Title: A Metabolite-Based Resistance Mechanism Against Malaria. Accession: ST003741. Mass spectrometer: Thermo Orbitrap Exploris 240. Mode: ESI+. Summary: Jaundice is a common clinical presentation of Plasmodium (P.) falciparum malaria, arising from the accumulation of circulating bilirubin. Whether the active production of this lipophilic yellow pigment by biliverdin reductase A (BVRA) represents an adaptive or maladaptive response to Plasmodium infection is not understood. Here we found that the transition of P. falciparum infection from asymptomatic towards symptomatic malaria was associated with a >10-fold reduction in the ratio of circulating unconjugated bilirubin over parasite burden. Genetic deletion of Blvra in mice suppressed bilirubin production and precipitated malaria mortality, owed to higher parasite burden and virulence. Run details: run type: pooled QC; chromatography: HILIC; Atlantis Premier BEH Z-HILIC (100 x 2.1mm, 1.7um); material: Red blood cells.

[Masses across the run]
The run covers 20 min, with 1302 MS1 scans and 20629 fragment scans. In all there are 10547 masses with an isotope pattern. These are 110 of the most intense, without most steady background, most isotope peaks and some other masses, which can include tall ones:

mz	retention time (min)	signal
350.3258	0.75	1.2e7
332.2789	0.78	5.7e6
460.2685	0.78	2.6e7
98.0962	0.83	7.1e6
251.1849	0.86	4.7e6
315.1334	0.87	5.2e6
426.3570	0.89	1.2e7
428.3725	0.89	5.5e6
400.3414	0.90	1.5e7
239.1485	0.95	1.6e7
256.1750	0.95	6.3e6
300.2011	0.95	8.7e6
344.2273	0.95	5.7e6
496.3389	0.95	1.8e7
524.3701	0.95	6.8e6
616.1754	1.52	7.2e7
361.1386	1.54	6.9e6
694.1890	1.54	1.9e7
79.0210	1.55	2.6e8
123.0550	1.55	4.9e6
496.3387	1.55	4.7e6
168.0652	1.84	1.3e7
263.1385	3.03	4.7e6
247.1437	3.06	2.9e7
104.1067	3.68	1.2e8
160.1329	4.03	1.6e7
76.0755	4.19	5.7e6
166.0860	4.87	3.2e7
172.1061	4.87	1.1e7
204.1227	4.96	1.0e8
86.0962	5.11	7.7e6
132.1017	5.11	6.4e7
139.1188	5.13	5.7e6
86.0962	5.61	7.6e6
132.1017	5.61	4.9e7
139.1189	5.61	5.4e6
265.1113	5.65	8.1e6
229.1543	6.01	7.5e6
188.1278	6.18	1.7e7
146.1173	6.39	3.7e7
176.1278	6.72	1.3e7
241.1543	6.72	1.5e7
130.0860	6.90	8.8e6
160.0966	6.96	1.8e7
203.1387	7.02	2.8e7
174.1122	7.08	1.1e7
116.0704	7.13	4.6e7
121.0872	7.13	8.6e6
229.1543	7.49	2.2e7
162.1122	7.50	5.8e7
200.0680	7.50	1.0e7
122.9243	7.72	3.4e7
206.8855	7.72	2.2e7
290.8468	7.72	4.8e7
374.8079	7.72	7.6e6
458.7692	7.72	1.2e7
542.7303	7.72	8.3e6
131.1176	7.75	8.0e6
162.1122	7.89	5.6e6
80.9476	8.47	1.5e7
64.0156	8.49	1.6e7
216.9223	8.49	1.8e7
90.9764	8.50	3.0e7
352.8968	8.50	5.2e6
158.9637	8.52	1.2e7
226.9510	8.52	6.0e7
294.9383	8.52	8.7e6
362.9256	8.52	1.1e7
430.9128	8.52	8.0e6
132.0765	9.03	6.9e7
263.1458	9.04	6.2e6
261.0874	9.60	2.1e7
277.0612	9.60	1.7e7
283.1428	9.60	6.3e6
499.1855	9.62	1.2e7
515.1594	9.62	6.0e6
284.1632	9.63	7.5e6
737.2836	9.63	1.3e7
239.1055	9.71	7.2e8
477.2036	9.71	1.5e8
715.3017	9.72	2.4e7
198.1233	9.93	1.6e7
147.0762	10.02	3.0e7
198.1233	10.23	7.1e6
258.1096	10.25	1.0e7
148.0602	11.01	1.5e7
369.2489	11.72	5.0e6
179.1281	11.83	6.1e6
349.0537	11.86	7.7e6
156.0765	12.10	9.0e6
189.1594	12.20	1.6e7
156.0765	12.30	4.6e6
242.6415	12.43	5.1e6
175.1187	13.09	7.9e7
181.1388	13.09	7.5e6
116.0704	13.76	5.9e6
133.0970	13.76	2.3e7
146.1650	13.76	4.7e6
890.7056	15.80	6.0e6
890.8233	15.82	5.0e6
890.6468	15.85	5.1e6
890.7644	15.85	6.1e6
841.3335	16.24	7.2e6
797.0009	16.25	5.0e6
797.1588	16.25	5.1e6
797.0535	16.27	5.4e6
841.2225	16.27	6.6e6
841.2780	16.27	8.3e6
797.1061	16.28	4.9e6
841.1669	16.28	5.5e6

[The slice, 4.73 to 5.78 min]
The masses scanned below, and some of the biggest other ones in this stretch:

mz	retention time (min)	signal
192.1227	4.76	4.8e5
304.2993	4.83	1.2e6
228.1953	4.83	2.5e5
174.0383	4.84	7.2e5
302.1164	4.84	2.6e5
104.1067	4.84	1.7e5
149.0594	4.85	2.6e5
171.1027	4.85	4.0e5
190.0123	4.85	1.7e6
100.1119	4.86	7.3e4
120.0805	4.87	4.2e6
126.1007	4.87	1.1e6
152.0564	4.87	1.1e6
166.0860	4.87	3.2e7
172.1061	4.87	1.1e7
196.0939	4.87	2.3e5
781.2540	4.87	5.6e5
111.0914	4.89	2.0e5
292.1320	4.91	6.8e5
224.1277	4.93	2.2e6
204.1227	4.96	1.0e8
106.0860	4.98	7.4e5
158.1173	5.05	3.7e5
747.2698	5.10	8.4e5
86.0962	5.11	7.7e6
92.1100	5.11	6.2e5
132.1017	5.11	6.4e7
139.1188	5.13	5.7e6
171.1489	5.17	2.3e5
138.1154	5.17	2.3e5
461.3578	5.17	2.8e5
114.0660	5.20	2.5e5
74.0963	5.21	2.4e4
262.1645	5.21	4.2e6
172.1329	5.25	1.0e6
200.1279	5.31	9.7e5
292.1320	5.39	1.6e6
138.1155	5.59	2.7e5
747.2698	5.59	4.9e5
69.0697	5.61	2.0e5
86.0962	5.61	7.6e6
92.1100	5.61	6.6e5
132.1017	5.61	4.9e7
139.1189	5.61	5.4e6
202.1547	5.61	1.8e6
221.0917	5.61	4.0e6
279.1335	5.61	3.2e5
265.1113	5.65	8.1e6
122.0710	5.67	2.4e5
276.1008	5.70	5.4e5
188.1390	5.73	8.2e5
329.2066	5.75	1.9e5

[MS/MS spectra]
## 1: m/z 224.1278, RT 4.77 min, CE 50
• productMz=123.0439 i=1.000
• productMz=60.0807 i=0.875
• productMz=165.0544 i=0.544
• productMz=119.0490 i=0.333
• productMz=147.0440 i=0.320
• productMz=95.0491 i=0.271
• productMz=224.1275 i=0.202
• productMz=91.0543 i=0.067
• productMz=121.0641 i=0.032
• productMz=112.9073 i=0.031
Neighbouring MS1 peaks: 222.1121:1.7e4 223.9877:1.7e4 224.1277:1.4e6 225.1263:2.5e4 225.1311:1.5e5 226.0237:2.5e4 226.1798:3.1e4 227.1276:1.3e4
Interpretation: The ion is C12H18NO3+. Estimated probability 1.00. Likely class: Carboxylic acids and derivatives.
Peak assignments:
224.1275 precursor
165.0544 C9H9O3+ (C3H9N lost)
147.0440 C9H7O2+
123.0439 C7H7O2+
119.0490 C8H7O+
95.0491 C6H7O+
91.0543 C7H7+
60.0807 C3H10N+

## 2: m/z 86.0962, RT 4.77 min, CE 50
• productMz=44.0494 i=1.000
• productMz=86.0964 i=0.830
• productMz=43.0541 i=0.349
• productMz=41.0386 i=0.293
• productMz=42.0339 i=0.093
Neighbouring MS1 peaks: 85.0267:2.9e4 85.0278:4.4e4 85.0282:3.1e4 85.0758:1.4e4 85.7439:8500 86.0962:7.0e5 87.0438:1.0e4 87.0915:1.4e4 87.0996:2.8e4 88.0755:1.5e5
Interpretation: The ion is C5H12N+. May be an in-source fragment. Estimated probability 1.00.
Peak assignments:
86.0964 precursor
44.0494 C2H6N+ (C3H6 lost)
43.0541 C3H7+ (C2H5N lost)
42.0339 C2H4N+ (C3H8 lost)
41.0386 C3H5+ (C2H7N lost)

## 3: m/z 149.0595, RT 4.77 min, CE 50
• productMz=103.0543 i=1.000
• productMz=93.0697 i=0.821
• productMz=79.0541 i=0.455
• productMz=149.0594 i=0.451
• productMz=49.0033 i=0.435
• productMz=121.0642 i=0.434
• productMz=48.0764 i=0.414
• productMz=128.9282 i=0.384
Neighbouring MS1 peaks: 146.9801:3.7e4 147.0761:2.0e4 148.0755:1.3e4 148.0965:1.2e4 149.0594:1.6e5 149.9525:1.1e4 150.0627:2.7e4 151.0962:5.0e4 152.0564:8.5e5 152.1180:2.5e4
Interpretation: The ion is C9H9O2+. Estimated probability 1.00.
Peak assignments:
149.0594 precursor
121.0642 C8H9O+ (CO lost)
103.0543 C8H7+ (CH2O2 lost)
93.0697 C7H9+ (C2O2 lost)
79.0541 C6H7+ (C3H2O2 lost)

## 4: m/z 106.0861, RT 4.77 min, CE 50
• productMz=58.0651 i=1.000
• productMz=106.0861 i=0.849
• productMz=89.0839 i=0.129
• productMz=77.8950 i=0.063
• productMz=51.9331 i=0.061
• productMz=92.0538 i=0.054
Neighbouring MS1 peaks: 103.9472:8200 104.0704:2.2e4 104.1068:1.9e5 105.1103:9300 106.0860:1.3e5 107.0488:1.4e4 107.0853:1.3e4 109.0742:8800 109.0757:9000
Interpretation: The ion is C4H12NO2+. Estimated probability 1.00.
Peak assignments:
106.0861 precursor
58.0651 C3H8N+ (CH4O2 lost)

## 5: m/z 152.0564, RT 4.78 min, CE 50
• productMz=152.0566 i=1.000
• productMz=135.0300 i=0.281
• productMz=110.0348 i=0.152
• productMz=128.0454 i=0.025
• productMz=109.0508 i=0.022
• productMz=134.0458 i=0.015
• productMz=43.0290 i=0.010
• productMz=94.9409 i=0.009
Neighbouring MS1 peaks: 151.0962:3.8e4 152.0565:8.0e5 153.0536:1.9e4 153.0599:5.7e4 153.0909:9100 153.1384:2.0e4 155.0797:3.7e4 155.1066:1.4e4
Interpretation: Neutral formula C5H5N5O ([M+H]+); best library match guanine, SMILES c1(N)nc(O)c2[nH]cnc2n1. Compound class: Organoheterocyclic compounds > Imidazopyrimidines.
Peak assignments:
152.0566 precursor
135.0300 C5H3N4O+ (NH3 lost)
134.0458 C5H4N5+ (H2O lost)
110.0348 C4H4N3O+ (CH2N2 lost)
109.0508 C4H5N4+ (HNCO lost)

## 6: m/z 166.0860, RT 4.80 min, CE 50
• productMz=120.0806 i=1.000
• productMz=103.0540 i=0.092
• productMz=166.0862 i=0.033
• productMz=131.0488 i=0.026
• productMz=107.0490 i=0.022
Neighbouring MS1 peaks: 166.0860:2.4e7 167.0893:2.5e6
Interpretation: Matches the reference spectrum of Phenylalanine. Formula C9H11NO2, ion [M+H]+, structure NC(Cc1ccccc1)C(=O)O. Compound class: Carboxylic acids and derivatives.
Peak assignments:
166.0862 precursor
131.0488 C9H7O+ (H2O + NH3 lost)
120.0806 C8H10N+ (CH2O2 lost)
107.0490 C7H7O+ (C2H5NO lost)
103.0540 C8H7+ (CH5NO2 lost)

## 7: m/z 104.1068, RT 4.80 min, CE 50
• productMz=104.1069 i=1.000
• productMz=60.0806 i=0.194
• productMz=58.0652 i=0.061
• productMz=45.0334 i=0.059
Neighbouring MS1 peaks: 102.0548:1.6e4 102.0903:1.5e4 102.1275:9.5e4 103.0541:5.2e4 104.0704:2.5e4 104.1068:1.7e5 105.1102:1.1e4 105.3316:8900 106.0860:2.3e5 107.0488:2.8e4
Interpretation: Choline, C[N+](C)(C)CCO; C5H14NO, [M]+. No standard was run. Estimated probability 0.95. Likely class: Organonitrogen compounds.
Chance of each structure for C5H14NO [M]+:
Choline, C[N+](C)(C)CCO: 0.95
not listed: 0.05
Peak assignments:
104.1069 precursor
60.0806 C3H10N+ protonated trimethylamine
58.0652 C3H8N+ dimethyliminium
45.0334 C2H5O+ (C3H9N lost)

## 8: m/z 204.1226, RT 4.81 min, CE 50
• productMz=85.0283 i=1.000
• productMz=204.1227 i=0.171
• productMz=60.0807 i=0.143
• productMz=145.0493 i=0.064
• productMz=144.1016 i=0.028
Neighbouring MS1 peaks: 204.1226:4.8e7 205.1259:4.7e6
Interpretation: The ion is C9H18NO4+. Estimated probability 1.00.
Peak assignments:
204.1227 precursor
145.0493 C6H9O4+ (C3H9N lost)
85.0283 C4H5O2+
60.0807 C3H10N+

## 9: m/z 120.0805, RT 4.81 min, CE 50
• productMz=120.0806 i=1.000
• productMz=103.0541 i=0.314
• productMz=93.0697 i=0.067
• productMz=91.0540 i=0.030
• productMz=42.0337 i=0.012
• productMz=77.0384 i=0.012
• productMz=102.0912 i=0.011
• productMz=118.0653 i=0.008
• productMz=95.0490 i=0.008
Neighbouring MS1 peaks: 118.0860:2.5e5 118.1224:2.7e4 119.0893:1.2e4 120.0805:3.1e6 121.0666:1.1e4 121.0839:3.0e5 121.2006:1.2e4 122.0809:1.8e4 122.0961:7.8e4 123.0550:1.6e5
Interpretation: Appears at about the same time as scan 6, which has this ion among its fragments, so it may be a piece broken off in the ion source. Without that clue: The ion is C8H10N+. May be an in-source fragment. Estimated probability 1.00.
Peak assignments:
120.0806 precursor
103.0541 C8H7+ (NH3 lost)
93.0697 C7H9+ (HCN lost)
91.0540 C7H7+ (CH3N lost)

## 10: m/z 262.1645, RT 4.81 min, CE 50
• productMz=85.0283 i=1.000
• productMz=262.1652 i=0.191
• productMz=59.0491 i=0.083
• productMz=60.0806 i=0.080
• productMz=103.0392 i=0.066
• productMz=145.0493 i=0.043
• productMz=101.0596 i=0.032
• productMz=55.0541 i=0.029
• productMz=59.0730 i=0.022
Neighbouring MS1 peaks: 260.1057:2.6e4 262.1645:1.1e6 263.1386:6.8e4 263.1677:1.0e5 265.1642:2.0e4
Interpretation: CAR 5:0;O, C12H23NO5, [M+H]+; acylcarnitine by its class-specific fragments. The places of the oxygens and of any double bond are not determined.
Peak assignments:
262.1652 precursor
145.0493 C6H9O4+
103.0392 C4H7O3+
85.0283 C4H5O2+
60.0806 C3H10N+
59.0491 C3H7O+

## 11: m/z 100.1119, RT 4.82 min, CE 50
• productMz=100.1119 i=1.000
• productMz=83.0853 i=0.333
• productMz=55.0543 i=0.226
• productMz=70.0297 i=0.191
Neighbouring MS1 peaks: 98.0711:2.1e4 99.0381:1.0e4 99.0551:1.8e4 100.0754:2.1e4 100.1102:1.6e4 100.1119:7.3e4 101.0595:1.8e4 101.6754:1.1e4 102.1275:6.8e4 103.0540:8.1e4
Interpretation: The ion is C6H14N+. Estimated probability 1.00.
Peak assignments:
100.1119 precursor
83.0853 C6H11+ (NH3 lost)
55.0543 C4H7+ (C2H7N lost)

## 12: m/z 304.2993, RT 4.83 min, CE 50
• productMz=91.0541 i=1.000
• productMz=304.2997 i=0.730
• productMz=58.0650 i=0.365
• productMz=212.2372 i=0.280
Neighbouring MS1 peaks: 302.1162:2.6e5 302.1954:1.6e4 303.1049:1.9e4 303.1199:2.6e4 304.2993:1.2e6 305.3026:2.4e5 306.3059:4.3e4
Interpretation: The ion is C21H38N+. Estimated probability 1.00. Likely class: Benzene and substituted derivatives.
Peak assignments:
304.2997 precursor
212.2372 C14H30N+ (C7H8 lost)
91.0541 C7H7+
58.0650 C3H8N+

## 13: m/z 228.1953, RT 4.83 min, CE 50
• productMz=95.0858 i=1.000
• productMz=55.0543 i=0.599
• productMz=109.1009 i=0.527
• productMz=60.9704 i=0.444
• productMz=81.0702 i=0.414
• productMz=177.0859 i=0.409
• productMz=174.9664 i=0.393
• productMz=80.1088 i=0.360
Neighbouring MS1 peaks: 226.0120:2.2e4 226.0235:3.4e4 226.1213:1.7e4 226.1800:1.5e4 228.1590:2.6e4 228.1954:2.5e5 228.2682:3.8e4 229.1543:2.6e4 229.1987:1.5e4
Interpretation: The ion is C13H26NO2+. Estimated probability 1.00.
Chance of each structure for C13H22O2 [M+NH4]+:
Neryl propionate, CCC(=O)OCC=C(C)CCC=C(C)C: 0.33
not listed: 0.67
Peak assignments:
109.1009 C8H13+
95.0858 C7H11+
81.0702 C6H9+
55.0543 C4H7+

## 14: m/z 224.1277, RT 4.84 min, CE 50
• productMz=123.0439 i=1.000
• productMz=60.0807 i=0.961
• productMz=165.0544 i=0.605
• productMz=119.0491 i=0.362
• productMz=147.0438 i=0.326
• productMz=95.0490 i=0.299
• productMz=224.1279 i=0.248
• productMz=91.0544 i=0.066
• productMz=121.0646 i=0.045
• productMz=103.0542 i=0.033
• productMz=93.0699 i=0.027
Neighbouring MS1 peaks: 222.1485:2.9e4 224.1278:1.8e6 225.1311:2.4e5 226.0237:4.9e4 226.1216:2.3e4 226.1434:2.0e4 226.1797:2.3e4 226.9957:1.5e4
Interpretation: The ion is C12H18NO3+. Estimated probability 1.00. Likely class: Carboxylic acids and derivatives.
Peak assignments:
224.1279 precursor
165.0544 C9H9O3+ (C3H9N lost)
147.0438 C9H7O2+
123.0439 C7H7O2+
121.0646 C8H9O+
119.0491 C8H7O+
95.0490 C6H7O+
91.0544 C7H7+
60.0807 C3H10N+

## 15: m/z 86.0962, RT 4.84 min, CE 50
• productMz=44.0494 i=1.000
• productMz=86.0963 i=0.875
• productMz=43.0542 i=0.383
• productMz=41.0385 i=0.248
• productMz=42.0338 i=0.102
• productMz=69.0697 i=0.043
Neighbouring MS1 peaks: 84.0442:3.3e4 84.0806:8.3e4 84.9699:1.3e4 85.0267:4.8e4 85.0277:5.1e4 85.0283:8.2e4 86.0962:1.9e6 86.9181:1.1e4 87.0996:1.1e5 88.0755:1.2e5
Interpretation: The ion is C5H12N+. May be an in-source fragment. Estimated probability 1.00.
Peak assignments:
86.0963 precursor
69.0697 C5H9+ (NH3 lost)
44.0494 C2H6N+ (C3H6 lost)
43.0542 C3H7+ (C2H5N lost)
42.0338 C2H4N+ (C3H8 lost)
41.0385 C3H5+ (C2H7N lost)

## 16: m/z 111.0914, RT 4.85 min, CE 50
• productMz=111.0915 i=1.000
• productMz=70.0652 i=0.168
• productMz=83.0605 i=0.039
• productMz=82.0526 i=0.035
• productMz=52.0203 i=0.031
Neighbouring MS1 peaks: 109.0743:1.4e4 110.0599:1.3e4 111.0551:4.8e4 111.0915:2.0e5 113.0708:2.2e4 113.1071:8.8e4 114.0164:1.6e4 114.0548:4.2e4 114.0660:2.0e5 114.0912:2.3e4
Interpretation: The ion is C6H11N2+. Estimated probability 1.00.
Peak assignments:
111.0915 precursor
83.0605 C4H7N2+ (C2H4 lost)
70.0652 C4H8N+ (C2H3N lost)

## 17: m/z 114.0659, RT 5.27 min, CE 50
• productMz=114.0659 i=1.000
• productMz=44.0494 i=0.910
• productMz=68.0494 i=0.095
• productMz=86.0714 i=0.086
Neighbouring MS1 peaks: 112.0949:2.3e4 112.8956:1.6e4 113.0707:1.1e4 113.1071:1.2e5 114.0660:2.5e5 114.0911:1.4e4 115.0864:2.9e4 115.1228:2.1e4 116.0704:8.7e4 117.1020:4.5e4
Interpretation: [M+H]+ of C4H7N3O, probably Creatinine, CN1CC(=O)NC1=N. Estimated probability 0.84.
Chance of each structure for C4H7N3O [M+H]+:
Creatinine, CN1CC(=O)NC1=N: 0.84
not listed: 0.16
Peak assignments:
114.0659 precursor
86.0714 C3H8N3+ (CO lost)
44.0494 C2H6N+ (C2H2N2O lost)

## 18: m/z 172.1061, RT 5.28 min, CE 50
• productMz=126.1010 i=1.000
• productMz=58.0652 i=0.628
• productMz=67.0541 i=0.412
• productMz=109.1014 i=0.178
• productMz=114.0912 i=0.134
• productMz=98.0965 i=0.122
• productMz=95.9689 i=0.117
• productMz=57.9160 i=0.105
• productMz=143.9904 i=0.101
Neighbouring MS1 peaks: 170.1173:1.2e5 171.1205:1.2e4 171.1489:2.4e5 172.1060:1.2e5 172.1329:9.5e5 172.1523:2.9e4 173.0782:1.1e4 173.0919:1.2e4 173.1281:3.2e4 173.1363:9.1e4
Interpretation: Precursor loses CH2O2 to 126.1010. By mass alone: 114.0912 C6H12NO+, 67.0541 C5H7+, 58.0652 C3H8N+. The spectrum may be mixed.

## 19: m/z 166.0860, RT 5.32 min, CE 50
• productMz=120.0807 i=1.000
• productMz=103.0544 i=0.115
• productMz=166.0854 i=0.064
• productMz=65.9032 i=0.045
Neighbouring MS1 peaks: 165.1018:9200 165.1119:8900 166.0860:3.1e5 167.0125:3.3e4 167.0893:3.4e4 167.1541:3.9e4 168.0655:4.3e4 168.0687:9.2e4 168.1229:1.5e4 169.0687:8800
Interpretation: Ion C9H12NO2+, likely [M+H]+ of C9H11NO2; structure open. Estimated probability 0.78.
Chance of each structure for C9H11NO2 [M+H]+:
Phenylalanine, NC(Cc1ccccc1)C(=O)O: 0.36
not listed: 0.64
Peak assignments:
166.0854 precursor
120.0807 C8H10N+ (CH2O2 lost)
103.0544 C8H7+ (CH5NO2 lost)

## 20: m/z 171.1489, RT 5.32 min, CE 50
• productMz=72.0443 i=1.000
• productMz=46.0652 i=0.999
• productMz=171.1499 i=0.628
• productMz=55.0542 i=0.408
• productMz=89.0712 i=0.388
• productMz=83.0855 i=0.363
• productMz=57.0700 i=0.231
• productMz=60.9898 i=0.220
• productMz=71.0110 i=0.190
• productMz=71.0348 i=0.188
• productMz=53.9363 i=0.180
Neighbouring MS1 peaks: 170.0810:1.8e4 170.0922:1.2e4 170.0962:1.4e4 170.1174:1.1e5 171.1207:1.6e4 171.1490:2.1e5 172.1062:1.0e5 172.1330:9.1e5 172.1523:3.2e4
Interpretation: [M+H]+ of C9H18N2O, probably 3-Cyclohexyl-1,1-dimethylurea, CN(C)C(=O)NC1CCCCC1. Estimated probability 0.90.
Chance of each structure for C9H18N2O [M+H]+:
3-Cyclohexyl-1,1-dimethylurea, CN(C)C(=O)NC1CCCCC1: 0.90
not listed: 0.10
Peak assignments:
171.1499 precursor
89.0712 C3H9N2O+ (C6H10 lost)
83.0855 C6H11+ (C3H8N2O lost)
72.0443 C3H6NO+ (C6H13N lost)
57.0700 C4H9+
55.0542 C4H7+
46.0652 C2H8N+

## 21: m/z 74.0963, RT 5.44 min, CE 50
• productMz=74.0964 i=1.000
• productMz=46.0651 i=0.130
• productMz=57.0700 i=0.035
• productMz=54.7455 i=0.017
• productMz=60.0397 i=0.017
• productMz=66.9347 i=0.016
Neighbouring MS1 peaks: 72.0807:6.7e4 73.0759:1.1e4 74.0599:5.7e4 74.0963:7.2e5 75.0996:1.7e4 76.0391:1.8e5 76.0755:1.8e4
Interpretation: The ion is C4H12N+. Estimated probability 1.00.
Peak assignments:
74.0964 precursor
57.0700 C4H9+ (NH3 lost)
46.0651 C2H8N+ (C2H4 lost)

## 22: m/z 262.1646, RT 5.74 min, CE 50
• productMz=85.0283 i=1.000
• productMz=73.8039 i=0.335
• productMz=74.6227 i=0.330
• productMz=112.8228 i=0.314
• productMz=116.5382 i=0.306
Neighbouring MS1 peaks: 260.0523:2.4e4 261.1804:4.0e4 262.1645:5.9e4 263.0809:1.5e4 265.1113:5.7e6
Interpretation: Ion formula probably C12H24NO5+. A better scan would help confirm this. Much of the strong signal is not assigned to this ion.

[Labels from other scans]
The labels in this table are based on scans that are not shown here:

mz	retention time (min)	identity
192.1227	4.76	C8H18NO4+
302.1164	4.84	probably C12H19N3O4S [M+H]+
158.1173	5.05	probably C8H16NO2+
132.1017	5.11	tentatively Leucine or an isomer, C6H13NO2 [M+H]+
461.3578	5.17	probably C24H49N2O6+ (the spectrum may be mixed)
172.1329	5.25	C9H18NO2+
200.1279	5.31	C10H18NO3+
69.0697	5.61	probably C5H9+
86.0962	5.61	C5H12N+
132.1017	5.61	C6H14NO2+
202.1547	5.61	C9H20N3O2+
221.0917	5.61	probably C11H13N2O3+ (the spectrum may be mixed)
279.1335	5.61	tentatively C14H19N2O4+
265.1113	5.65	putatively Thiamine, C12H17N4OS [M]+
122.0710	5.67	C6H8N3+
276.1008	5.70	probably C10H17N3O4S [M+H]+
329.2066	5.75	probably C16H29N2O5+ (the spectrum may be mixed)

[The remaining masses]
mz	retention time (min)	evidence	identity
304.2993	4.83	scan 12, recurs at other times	C21H38N+ (perhaps background, or a peak's tail)
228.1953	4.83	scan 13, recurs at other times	C13H26NO2+ (perhaps background, or a peak's tail)
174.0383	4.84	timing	probably [M+Na]+ of the molecule that gives 152.0564 (putatively guanine)
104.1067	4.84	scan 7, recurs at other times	Choline, C5H14NO [M]+ (perhaps background, or a peak's tail)
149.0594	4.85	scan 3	C9H9O2+
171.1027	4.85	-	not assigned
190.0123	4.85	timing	probably [M+K]+ of the molecule that gives 152.0564 (putatively guanine)
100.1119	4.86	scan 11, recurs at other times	C6H14N+ (perhaps background, or a peak's tail)
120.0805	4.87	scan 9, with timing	C8H10N+, probably an in-source fragment of the molecule that gives 166.0860 (putatively Phenylalanine)
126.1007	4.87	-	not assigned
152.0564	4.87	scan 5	putatively guanine, C5H5N5O [M+H]+
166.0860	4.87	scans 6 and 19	putatively Phenylalanine, C9H11NO2 [M+H]+
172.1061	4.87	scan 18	not assigned
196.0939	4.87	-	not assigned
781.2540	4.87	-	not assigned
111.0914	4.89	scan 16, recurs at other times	C6H11N2+ (perhaps background, or a peak's tail)
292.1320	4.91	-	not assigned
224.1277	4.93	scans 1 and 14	C12H18NO3+
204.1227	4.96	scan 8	C9H18NO4+
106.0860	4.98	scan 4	C4H12NO2+
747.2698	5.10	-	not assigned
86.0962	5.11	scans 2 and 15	C5H12N+
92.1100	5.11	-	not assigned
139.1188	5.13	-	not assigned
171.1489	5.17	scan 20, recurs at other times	likely 3-Cyclohexyl-1,1-dimethylurea, C9H18N2O [M+H]+ (perhaps background, or a peak's tail)
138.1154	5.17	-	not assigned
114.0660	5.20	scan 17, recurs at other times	likely Creatinine, C4H7N3O [M+H]+ (perhaps background, or a peak's tail)
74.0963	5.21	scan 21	C4H12N+
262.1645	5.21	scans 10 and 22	CAR 5:0;O, C12H23NO5 [M+H]+
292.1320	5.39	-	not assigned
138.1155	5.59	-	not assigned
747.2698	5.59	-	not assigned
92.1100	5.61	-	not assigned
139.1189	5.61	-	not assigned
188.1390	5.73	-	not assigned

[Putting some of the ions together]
- At 4.87 min, 2 masses probably come from one molecule, putatively Phenylalanine (C9H11NO2): 166.0860 [M+H]+ and 120.0805 fragment.
- At 4.87 min, 3 masses probably come from one molecule, putatively guanine (C5H5N5O): 152.0564 [M+H]+, 174.0383 [M+Na]+ and 190.0123 [M+K]+.